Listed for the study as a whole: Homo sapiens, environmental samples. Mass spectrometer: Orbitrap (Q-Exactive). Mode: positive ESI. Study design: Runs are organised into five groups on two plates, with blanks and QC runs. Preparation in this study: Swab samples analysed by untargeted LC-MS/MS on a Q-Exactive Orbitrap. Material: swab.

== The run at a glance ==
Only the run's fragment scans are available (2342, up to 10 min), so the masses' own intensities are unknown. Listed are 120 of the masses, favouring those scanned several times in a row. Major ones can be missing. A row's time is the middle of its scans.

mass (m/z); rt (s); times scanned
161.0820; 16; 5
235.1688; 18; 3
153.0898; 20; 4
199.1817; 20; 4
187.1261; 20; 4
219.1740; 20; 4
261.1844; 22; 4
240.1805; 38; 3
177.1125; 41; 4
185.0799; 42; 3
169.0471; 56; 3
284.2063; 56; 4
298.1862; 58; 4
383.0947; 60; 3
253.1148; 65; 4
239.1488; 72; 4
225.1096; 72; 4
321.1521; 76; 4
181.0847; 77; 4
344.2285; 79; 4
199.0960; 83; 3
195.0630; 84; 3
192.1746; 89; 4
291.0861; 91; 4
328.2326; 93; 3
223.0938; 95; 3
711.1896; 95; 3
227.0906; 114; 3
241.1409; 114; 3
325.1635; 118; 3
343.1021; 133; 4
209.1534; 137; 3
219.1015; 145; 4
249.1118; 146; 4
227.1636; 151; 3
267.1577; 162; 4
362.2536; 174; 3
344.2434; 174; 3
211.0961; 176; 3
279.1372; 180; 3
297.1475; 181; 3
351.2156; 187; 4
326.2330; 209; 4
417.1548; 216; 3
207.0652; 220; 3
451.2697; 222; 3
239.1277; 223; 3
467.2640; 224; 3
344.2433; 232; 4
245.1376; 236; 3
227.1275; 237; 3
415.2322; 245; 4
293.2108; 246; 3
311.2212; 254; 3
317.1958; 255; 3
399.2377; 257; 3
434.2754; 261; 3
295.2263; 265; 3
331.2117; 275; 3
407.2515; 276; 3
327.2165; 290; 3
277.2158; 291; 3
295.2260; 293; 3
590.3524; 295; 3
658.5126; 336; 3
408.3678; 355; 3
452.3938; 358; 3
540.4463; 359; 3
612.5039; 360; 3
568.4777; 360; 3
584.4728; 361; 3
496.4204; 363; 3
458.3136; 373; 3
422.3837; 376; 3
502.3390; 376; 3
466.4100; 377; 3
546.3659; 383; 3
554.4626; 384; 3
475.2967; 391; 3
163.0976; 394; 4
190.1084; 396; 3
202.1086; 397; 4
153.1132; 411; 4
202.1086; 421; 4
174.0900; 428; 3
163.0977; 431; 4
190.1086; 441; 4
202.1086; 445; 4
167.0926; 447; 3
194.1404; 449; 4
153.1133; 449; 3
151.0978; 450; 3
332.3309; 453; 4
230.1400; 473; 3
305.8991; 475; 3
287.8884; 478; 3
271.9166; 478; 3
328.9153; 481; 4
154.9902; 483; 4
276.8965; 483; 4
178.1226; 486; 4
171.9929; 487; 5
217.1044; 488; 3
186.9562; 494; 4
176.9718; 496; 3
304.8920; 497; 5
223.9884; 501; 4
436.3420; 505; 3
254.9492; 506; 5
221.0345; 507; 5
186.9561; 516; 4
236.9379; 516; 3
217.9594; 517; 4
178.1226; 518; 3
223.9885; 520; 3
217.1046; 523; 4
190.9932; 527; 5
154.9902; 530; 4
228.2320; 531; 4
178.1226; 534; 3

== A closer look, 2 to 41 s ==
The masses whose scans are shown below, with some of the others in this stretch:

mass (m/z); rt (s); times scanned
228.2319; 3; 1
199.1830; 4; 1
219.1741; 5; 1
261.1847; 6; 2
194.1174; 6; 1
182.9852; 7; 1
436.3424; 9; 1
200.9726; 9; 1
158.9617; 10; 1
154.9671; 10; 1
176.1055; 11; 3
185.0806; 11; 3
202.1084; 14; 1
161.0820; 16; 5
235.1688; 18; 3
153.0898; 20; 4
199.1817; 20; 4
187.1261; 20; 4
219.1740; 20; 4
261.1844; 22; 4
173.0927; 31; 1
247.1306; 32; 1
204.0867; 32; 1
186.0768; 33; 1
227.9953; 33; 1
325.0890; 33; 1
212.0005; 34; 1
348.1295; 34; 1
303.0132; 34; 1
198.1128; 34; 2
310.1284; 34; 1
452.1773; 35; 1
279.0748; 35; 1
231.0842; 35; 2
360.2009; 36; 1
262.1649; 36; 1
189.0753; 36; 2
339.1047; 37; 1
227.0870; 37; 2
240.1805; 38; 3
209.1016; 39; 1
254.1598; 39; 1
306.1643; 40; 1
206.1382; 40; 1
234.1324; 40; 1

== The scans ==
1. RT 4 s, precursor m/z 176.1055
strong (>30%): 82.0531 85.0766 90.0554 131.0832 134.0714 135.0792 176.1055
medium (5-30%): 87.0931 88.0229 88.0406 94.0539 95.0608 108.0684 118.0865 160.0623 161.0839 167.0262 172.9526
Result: Small ions: 134.0714 C7H8N3+, 85.0766 C4H9N2+.

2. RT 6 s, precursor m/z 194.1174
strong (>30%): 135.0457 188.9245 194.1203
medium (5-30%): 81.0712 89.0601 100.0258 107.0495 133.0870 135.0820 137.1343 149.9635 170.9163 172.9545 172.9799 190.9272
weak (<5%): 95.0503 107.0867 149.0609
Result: Neutral losses: C2H7N to 149.0609. Small ions: 107.0495 C7H7O+, 89.0601 C4H9O2+. Possible markers: 89.0601 (polyethylene glycol unit).

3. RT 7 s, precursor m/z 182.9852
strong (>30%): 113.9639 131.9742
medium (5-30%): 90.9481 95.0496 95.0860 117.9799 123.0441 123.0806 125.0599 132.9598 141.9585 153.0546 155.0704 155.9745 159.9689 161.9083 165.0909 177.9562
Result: Reads as iron adduct ion (FeC5H7N2O2+).

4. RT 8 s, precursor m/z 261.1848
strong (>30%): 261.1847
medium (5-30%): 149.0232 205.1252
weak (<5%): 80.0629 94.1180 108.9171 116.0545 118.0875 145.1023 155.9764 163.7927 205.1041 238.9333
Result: Ion formula probably C17H25O2+. A better scan would help confirm this.

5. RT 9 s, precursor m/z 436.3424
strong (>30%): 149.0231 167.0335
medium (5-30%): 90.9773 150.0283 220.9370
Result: Ion C26H46NO4+, likely [M+NH4]+ of C26H42O4; structure open. Class: Benzene and substituted derivatives.
Possible structures for C26H42O4 [M+NH4]+ (probability): Dinonyl phthalate, CCCCCCCCCOC(=O)c1ccccc1C(=O)OCCCCCCCCC 0.10 | dinonan-2-yl benzene-1,3-dicarboxylate, CCCCCCCC(C)OC(=O)c1cccc(C(=O)OC(C)CCCCCCC)c1 0.03 | Di(2,6-dimethyl-4-heptyl) phthalate, CC(C)CC(CC(C)C)OC(=O)c1ccccc1C(=O)OC(CC(C)C)CC(C)C 0.03 | not listed 0.84
Peaks: 149.0231 = C8H5O3+ | 167.0335 = C8H7O4+

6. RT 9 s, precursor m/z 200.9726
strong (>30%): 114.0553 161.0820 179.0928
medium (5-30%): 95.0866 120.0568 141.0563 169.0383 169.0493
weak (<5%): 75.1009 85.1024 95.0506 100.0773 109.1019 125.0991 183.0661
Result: Reads as inorganic or metal-containing ion. A better scan would help confirm this.

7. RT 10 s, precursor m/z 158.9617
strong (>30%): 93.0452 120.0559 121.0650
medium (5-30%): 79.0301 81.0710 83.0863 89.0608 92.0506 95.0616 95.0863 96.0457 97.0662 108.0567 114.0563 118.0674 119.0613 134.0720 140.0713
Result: Reads as salt cluster ion. A better scan would help confirm this.

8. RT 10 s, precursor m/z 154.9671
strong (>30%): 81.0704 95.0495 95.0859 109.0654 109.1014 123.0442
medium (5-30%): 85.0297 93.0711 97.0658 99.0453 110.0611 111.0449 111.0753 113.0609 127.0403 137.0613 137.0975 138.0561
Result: Unassigned.

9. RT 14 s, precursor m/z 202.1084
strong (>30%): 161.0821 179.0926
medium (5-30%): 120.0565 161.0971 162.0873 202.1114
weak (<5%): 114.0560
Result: The ion is C10H12N5+.
Peaks: 120.0565 = C6H6N3+ loss of C4H6N2 | 161.0821 = C8H9N4+ loss of C2H3N | 202.1114 = C10H12N5+ precursor

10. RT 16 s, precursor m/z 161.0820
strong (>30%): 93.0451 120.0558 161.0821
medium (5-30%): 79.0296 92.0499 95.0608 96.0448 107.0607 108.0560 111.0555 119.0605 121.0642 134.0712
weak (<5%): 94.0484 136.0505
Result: The ion is C8H9N4+.
Peaks: 79.0296 = C4H3N2+ loss of C4H6N2 | 92.0499 = C6H6N+ loss of C2H3N3 | 93.0451 = C5H5N2+ loss of C3H4N2 | 95.0608 = C5H7N2+ loss of C3H2N2 | 107.0607 = C6H7N2+ loss of C2H2N2 | 108.0560 = C5H6N3+ loss of C3H3N | 119.0605 = C7H7N2+ loss of CH2N2 | 120.0558 = C6H6N3+ loss of C2H3N | 121.0642 = C6H7N3+• | 134.0712 = C7H8N3+ loss of HCN | 161.0821 = C8H9N4+ precursor

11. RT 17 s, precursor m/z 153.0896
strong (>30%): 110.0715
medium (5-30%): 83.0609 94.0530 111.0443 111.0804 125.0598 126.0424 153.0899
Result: Ion C9H13O2+, likely [M+H]+ of C9H12O2; structure open.

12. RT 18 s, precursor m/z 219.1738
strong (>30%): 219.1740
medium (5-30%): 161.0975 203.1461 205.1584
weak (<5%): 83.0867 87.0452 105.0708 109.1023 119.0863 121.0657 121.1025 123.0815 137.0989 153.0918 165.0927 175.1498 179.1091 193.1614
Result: Ion formula probably C15H23O+.

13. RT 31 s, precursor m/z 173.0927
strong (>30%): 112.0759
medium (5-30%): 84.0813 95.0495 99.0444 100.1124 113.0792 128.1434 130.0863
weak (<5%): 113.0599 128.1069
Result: Ion C7H13N2O3+, likely [M+H]+ of C7H12N2O3; structure open.
Peaks: 84.0813 = C5H10N+ loss of C2H3NO3 | 95.0495 = C6H7O+ loss of CH6N2O2 | 99.0444 = C5H7O2+ loss of C2H6N2O | 112.0759 = C6H10NO+ loss of CH3NO2 | 113.0599 = C6H9O2+ loss of CH4N2O | 130.0863 = C6H12NO2+ loss of HNCO

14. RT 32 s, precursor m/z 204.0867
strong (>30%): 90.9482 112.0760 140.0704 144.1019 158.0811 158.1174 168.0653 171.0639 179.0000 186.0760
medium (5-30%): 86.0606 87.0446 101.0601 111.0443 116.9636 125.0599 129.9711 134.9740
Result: Ion C8H14NO5+, likely [M+H]+ of C8H13NO5; structure open. Class: Carboxylic acids and derivatives.
Peaks: 86.0606 = C4H8NO+ | 87.0446 = C4H7O2+ | 101.0601 = C5H9O2+ | 111.0443 = C6H7O2+ loss of C2H7NO3 | 112.0760 = C6H10NO+ loss of C2H4O4 | 125.0599 = C7H9O2+ loss of CH5NO3 | 140.0704 = C7H10NO2+ loss of CH2O2 + H2O | 158.0811 = C7H12NO3+ loss of CH2O2 | 168.0653 = C8H10NO3+ loss of 2 H2O | 186.0760 = C8H12NO4+ loss of H2O

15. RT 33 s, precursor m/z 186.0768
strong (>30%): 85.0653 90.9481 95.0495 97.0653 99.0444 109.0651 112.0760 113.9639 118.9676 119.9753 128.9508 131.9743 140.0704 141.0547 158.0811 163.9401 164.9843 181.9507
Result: Ion formula probably C8H12NO4+.

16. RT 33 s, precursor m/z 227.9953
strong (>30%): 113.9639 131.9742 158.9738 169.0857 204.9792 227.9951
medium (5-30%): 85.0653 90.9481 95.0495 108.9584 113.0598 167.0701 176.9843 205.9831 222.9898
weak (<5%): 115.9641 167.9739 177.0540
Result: Reads as iron adduct ion (FeC7H10NO4+).

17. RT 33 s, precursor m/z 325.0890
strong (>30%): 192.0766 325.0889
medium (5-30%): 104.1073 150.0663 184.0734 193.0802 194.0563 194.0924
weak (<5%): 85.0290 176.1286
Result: The ion is C13H18NaO8+. Class: Organooxygen compounds. Another ion of the same compound would help confirm this.
Peaks: 85.0290 = C4H5O2+ | 325.0889 = C13H18NaO8+ precursor

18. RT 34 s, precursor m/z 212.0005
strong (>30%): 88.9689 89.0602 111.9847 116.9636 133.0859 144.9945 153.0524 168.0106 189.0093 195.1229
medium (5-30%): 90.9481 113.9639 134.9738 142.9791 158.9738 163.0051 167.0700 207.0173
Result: Reads as iron adduct ion (FeC7H10NO3+).

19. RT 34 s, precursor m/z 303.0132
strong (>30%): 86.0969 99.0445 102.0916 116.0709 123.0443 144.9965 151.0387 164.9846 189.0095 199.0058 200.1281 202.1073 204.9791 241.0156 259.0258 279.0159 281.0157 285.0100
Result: Small ions: 102.0916 C5H12NO+, 99.0445 C5H7O2+, 86.0969 C5H12N+. Possible markers: 86.0969 (leucine or isoleucine immonium).

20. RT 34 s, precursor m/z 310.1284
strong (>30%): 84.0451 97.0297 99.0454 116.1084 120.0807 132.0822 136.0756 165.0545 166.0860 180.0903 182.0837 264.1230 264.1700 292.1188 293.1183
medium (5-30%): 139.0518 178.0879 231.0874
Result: Ranked ion formulas (unconfirmed): C15H20NO6+, score 0.92. The first would be C15H19NO6 as [M+H]+. Assuming C15H20NO6+: assigned product ions: 292.1188 C15H18NO5+, 264.1230 C14H18NO4+, 231.0874 C10H15O6+, 166.0860 C9H12NO2+, 165.0545 C9H9O3+, 136.0756 C8H10NO+, 120.0807 C8H10N+, 84.0451 C4H6NO+. Neutral losses: H2O to 292.1188, CH2O2 to 264.1230, C5H8O4 to 178.0879.

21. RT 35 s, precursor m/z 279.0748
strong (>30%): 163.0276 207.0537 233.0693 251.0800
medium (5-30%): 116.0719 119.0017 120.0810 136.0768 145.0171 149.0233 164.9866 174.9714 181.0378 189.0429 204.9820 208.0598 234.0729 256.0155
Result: Neutral losses: CO to 251.0800, CH2O2 to 233.0693. Small ions: 120.0810 C8H10N+.

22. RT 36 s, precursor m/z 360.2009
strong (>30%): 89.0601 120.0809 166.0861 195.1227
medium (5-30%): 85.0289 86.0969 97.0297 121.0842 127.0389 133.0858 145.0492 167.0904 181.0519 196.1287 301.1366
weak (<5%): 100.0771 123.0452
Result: Ion formula probably C17H30NO7+. A better scan would help confirm this.
Peaks: 85.0289 = C4H5O2+ | 89.0601 = C4H9O2+ | 123.0452 = C7H7O2+ | 127.0389 = C6H7O3+ | 145.0492 = C6H9O4+ | 166.0861 = C9H12NO2+ | 195.1227 = C8H19O5+

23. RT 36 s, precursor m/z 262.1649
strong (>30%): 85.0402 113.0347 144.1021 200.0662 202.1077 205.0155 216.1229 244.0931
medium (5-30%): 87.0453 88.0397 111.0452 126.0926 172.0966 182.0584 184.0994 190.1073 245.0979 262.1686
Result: The ion is C12H24NO5+. A better scan would help confirm this.

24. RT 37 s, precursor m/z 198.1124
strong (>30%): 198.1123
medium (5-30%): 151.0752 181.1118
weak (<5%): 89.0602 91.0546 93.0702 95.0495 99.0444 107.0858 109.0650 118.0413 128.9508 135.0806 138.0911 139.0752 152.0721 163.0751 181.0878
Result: The ion is C10H16NO3+.
Peaks: 89.0602 = C4H9O2+ | 91.0546 = C7H7+ | 93.0702 = C7H9+ | 95.0495 = C6H7O+ | 99.0444 = C5H7O2+ loss of C5H9NO | 107.0858 = C8H11+ loss of C2H5NO3 | 109.0650 = C7H9O+ loss of C3H7NO2 | 118.0413 = C8H6O+• | 135.0806 = C9H11O+ loss of CH5NO2 | 138.0911 = C8H12NO+ loss of C2H4O2 | 139.0752 = C8H11O2+ loss of C2H5NO | 151.0752 = C9H11O2+ loss of CH5NO | 163.0751 = C10H11O2+ loss of H2O + NH3 | 198.1123 = C10H16NO3+ precursor

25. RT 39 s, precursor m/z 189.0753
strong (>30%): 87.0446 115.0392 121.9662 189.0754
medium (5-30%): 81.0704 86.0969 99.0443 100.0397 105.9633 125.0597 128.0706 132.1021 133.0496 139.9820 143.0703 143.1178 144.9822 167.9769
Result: Neutral losses: CH2O2 + H2O to 125.0597. Small ions: 143.0703 C7H11O3+, 128.0706 C6H10NO2+, 125.0597 C7H9O2+, 115.0392 C5H7O3+, 99.0443 C5H7O2+, 87.0446 C4H7O2+, 81.0704 C6H9+.

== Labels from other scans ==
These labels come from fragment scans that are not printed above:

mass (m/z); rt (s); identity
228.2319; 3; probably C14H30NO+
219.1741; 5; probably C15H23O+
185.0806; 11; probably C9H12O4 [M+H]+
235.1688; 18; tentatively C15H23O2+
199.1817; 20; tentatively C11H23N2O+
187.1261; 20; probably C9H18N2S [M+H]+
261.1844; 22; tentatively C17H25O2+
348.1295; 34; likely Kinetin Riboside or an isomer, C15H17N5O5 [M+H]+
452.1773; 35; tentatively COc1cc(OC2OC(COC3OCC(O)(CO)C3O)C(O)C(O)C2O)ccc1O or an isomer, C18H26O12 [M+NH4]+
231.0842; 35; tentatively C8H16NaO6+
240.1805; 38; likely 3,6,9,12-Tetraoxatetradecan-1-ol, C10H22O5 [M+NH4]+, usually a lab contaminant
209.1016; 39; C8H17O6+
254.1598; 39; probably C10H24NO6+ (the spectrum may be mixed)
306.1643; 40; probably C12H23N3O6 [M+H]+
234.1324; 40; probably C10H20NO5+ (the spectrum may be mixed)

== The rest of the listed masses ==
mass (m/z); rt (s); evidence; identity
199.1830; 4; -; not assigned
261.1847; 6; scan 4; tentatively C17H25O2+
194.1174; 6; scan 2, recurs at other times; not assigned (perhaps background, or a peak's tail)
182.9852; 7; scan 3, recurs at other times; probably an iron adduct ion (perhaps background, or a peak's tail)
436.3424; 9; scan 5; probably C26H42O4 [M+NH4]+
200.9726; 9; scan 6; probably an inorganic or metal-containing ion
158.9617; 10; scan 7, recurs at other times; probably a salt cluster ion (perhaps background, or a peak's tail)
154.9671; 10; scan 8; not assigned
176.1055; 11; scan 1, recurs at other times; not assigned (perhaps background, or a peak's tail)
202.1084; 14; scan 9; C10H12N5+
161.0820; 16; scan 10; C8H9N4+
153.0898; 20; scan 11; probably C9H12O2 [M+H]+
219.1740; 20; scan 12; tentatively C15H23O+
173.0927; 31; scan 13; probably C7H12N2O3 [M+H]+
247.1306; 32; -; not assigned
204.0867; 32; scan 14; probably C8H13NO5 [M+H]+
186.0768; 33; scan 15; tentatively C8H12NO4+
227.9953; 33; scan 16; probably an iron adduct ion
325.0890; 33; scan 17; probably C13H18NaO8+
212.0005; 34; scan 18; probably an iron adduct ion
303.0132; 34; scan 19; not assigned
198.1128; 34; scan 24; C10H16NO3+
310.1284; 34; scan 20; not assigned
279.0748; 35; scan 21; not assigned
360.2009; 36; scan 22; tentatively C17H30NO7+
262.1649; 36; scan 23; probably C12H24NO5+
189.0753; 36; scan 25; not assigned
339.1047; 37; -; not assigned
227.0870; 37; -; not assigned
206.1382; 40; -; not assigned